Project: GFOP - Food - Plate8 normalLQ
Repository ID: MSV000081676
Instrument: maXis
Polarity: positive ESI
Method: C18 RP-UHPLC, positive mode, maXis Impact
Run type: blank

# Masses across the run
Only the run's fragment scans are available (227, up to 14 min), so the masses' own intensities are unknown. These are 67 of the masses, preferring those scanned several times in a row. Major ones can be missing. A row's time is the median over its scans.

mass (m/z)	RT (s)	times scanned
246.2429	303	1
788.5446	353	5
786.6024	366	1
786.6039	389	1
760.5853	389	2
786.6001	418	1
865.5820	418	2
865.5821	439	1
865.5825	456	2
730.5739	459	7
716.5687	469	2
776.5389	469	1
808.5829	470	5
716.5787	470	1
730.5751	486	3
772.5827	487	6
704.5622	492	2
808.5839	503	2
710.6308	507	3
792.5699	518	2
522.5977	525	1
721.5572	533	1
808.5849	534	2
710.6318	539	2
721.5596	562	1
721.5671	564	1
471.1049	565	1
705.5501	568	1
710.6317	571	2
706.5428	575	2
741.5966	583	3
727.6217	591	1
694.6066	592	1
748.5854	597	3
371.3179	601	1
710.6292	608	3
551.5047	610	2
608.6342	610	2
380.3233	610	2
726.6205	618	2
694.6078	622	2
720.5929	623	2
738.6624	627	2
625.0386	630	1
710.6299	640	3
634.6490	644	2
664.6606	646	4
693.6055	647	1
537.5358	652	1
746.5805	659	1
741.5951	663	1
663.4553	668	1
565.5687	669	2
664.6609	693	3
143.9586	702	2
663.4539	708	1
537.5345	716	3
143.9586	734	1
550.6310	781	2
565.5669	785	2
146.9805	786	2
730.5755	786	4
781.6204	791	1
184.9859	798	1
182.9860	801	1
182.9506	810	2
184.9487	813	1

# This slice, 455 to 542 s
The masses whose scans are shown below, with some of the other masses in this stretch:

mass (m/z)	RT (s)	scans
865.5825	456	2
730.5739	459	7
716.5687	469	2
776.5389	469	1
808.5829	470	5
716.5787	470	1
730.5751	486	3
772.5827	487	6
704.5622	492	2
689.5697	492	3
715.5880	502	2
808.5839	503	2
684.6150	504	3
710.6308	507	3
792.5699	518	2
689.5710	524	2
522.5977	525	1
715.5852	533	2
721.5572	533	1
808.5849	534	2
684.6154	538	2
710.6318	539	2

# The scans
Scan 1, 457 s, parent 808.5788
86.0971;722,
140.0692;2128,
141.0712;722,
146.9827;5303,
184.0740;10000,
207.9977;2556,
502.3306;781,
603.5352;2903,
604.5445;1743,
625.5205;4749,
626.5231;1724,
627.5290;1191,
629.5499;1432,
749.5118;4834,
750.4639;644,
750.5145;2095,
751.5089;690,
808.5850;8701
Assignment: A weak lead: PC 38:6, C46H80NO8P, [M+H]+. What was isolated is the M+2 isotope of that ion. Estimated probability 0.55.

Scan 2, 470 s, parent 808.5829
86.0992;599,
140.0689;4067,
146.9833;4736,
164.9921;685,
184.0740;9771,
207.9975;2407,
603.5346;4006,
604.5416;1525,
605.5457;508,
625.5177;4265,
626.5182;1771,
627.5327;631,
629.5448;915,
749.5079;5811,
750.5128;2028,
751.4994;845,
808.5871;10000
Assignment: Neutral losses: C3H9N to 749.5079. Tentative composition C44H84NNaO8P+. Estimated probability 0.88. Class: Glycerophospholipids. This ion alone may not settle the call.

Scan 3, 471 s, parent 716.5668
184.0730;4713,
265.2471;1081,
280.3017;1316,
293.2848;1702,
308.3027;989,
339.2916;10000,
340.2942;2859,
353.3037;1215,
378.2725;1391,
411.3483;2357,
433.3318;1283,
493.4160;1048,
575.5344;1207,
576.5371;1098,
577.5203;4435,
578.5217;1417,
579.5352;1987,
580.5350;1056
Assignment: No confident formula. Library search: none.

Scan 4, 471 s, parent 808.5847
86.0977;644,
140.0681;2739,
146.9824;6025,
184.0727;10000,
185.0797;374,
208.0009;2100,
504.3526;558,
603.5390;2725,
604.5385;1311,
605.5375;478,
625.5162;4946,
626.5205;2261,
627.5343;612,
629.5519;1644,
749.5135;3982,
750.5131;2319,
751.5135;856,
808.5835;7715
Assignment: Tentative composition C44H84NNaO8P+. This ion alone may not settle the call. Estimated probability 0.76.

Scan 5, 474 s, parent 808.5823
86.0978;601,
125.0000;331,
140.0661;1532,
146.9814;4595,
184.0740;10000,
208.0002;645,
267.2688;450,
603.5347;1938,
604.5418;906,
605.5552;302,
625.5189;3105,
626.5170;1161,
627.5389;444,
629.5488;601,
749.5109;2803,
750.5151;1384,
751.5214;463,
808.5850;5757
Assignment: Tentative composition C44H84NNaO8P+. This ion alone may not settle the call. Estimated probability 0.77.

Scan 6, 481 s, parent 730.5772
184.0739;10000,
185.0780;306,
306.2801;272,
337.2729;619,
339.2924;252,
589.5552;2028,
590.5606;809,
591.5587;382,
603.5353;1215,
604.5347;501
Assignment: Ion formula C41H81NO7P+; adduct and structure open. Estimated probability 0.99. Class: Glycerophospholipids.

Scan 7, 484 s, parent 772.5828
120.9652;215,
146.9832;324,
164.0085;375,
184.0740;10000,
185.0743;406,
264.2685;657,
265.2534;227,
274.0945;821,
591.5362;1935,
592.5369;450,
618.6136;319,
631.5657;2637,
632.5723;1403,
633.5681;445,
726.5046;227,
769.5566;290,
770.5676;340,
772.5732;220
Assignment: Ion formula C43H83NO8P+; adduct and structure open. Estimated probability 0.98. Class: Glycerophospholipids.

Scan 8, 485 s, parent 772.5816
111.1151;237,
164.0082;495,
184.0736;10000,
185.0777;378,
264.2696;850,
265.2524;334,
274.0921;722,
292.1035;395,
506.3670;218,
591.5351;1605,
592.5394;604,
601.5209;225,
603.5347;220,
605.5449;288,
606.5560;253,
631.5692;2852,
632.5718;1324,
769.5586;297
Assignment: Ion formula C43H83NO8P+; adduct and structure open. Estimated probability 0.98. Class: Glycerophospholipids.

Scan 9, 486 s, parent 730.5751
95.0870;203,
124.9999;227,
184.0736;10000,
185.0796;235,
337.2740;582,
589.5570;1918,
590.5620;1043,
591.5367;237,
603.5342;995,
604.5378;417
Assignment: Ion formula C41H81NO7P+; adduct and structure open. Estimated probability 0.99. Class: Glycerophospholipids.

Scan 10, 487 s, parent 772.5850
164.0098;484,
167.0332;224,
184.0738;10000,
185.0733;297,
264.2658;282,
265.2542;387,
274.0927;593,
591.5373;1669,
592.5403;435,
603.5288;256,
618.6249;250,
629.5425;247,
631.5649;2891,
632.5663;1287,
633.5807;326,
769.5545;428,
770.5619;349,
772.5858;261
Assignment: Ion formula C43H83NO8P+; adduct and structure open. Estimated probability 0.98. Class: Glycerophospholipids.

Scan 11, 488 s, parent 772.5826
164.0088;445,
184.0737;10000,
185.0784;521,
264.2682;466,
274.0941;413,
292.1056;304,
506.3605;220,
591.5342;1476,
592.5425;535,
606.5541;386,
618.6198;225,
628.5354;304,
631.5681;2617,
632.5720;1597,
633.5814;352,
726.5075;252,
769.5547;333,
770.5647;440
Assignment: Ion formula C43H83NO8P+; adduct and structure open. Estimated probability 0.98. Class: Glycerophospholipids.

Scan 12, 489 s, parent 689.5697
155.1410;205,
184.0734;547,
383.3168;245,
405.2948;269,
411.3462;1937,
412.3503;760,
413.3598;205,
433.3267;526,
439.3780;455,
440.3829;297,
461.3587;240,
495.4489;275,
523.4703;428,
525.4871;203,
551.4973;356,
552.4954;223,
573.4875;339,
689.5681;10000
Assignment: Tentative composition C41H78NaO6+.

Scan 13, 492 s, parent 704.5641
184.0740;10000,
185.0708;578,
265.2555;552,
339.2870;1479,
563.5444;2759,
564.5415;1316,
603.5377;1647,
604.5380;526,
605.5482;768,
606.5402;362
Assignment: Neutral losses: C2H8NO4P to 563.5444. Tentative composition C39H79NO7P+. Estimated probability 0.80. Class: Glycerophospholipids.

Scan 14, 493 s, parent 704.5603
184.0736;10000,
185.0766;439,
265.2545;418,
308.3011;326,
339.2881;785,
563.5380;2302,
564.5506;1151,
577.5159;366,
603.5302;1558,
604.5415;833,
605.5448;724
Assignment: Neutral losses: C2H8NO4P to 563.5380. Tentative composition C39H79NO7P+. Estimated probability 0.80. Class: Glycerophospholipids.

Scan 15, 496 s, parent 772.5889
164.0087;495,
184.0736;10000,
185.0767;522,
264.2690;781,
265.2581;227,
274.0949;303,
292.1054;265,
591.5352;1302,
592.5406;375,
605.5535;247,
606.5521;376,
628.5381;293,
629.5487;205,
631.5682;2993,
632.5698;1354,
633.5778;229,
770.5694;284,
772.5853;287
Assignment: Ion formula C43H83NO8P+; adduct and structure open. Estimated probability 0.98. Class: Glycerophospholipids.

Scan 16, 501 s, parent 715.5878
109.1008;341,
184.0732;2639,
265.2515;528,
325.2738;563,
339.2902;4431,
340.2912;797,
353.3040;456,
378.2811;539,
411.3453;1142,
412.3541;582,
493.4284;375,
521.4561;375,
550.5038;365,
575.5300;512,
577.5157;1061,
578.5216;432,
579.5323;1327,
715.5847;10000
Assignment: No confident formula. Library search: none.

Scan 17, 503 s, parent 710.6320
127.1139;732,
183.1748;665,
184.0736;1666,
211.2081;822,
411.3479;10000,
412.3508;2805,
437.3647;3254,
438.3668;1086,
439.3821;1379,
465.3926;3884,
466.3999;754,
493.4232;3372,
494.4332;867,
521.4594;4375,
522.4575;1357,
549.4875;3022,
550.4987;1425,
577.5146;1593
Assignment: [M+NH4]+ of TG 40:1, C43H80O6 (rule-based lipid annotation).

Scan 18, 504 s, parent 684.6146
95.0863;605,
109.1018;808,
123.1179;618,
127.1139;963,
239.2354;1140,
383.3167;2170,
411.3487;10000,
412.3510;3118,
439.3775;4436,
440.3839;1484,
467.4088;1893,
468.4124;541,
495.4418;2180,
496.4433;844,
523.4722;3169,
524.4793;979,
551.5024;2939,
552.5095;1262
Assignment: Assigned ions: 551.5024 C35H67O4+, 523.4722 C33H63O4+, 439.3775 C27H51O4+, 411.3487 C25H47O4+. Lipid: TG 38:0 (C41H78O6, [M+NH4]+).

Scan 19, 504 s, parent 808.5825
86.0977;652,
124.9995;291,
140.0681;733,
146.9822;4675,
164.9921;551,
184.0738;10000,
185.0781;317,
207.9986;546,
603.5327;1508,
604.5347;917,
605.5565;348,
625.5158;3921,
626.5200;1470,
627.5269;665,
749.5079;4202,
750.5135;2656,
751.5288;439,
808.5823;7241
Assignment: Ion formula C44H84NNaO8P+; adduct and structure open. Estimated probability 0.94. Class: Glycerophospholipids. This ion alone may not settle the call.

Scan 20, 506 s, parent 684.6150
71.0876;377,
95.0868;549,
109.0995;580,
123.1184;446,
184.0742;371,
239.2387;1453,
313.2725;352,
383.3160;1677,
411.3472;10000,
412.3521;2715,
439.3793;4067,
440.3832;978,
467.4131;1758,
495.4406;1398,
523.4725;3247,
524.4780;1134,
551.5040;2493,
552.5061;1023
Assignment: [M+NH4]+ of TG 38:0, C41H78O6 (rule-based lipid annotation). Sum composition; the individual chains are not resolved.

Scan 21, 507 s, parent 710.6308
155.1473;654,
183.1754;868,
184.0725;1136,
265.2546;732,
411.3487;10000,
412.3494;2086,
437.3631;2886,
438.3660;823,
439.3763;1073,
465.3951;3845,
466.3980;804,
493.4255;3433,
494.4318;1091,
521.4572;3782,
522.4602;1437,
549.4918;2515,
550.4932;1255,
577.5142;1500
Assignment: Assigned product ions: 521.4572 C33H61O4+, 465.3951 C29H53O4+, 411.3487 C25H47O4+. [M+NH4]+ of TG 40:1, C43H80O6 (rule-based lipid annotation).

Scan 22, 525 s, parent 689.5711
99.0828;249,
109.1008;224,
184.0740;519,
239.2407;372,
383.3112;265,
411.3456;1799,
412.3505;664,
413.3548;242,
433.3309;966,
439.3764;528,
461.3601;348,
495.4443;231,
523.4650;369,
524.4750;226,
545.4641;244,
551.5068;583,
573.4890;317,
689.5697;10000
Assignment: Ion formula C41H78NaO6+; adduct and structure open. This scan alone may not settle the call.

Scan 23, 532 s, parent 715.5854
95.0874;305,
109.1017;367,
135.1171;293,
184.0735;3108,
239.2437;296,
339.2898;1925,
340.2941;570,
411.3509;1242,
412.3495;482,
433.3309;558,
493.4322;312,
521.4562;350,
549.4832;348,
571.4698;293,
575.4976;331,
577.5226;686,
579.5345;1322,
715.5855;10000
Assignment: No confident formula. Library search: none.

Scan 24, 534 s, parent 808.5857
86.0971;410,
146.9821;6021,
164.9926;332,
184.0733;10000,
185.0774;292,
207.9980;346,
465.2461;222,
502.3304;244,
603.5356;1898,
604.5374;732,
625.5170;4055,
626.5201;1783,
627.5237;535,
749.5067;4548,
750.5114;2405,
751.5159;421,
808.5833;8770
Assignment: Tentative composition C44H84NNaO8P+. Estimated probability 0.86. Class: Glycerophospholipids. This ion alone may not settle the call.

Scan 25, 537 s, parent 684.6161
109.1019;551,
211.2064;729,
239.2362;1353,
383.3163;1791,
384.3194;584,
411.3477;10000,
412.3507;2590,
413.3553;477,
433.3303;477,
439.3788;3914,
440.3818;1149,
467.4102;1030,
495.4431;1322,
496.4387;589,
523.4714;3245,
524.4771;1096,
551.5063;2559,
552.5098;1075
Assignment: Peaks explained: 523.4714 C33H63O4+, 439.3788 C27H51O4+, 411.3477 C25H47O4+, 383.3163 C23H43O4+. Ion formula C41H82NO6+; adduct and structure open. Estimated probability 1.00. Class: Glycerolipids.

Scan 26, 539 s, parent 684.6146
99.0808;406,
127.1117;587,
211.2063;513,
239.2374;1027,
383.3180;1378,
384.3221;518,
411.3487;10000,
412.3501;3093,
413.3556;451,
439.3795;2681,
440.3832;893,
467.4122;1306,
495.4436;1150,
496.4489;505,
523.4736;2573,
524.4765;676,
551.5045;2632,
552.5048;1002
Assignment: Assigned ions: 551.5045 C35H67O4+, 523.4736 C33H63O4+, 439.3795 C27H51O4+, 411.3487 C25H47O4+. Level 3: TG 38:0 | C41H78O6 | [M+NH4]+.

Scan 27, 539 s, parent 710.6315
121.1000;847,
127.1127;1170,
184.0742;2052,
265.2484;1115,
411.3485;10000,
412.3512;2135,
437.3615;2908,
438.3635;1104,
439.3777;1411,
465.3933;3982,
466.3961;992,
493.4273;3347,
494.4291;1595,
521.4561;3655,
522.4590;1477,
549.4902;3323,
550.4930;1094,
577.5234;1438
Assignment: [M+NH4]+ of TG 40:1, C43H80O6 (rule-based lipid annotation).

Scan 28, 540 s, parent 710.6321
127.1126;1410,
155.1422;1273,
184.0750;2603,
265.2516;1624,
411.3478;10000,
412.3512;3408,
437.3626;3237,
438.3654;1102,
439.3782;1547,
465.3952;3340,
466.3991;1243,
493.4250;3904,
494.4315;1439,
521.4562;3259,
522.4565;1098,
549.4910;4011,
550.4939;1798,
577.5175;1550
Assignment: Level 3: TG 40:1 | C43H80O6 | [M+NH4]+.

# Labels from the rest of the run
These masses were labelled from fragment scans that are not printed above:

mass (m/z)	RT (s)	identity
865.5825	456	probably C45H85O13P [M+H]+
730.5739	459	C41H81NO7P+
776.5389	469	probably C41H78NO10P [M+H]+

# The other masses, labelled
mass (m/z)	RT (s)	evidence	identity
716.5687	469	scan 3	not assigned
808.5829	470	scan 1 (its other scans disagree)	perhaps an isotope peak of C46H81NO8P+
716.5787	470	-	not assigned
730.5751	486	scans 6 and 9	C41H81NO7P+
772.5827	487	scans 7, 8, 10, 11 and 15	C43H83NO8P+
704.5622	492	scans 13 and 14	tentatively C39H79NO7P+
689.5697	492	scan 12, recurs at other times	tentatively C41H78NaO6+ (perhaps background, or a peak's tail)
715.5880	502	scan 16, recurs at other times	not assigned (perhaps background, or a peak's tail)
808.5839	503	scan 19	probably C44H84NNaO8P+
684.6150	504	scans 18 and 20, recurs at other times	TG 38:0, C41H78O6 [M+NH4]+ (perhaps background, or a peak's tail)
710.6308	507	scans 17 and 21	TG 40:1, C43H80O6 [M+NH4]+
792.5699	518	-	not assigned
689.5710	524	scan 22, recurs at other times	probably C41H78NaO6+ (perhaps background, or a peak's tail)
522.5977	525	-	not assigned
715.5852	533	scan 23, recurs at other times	not assigned (perhaps background, or a peak's tail)
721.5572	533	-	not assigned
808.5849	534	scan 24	tentatively C44H84NNaO8P+
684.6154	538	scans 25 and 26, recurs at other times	TG 38:0, C41H78O6 [M+NH4]+ (perhaps background, or a peak's tail)
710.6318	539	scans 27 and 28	TG 40:1, C43H80O6 [M+NH4]+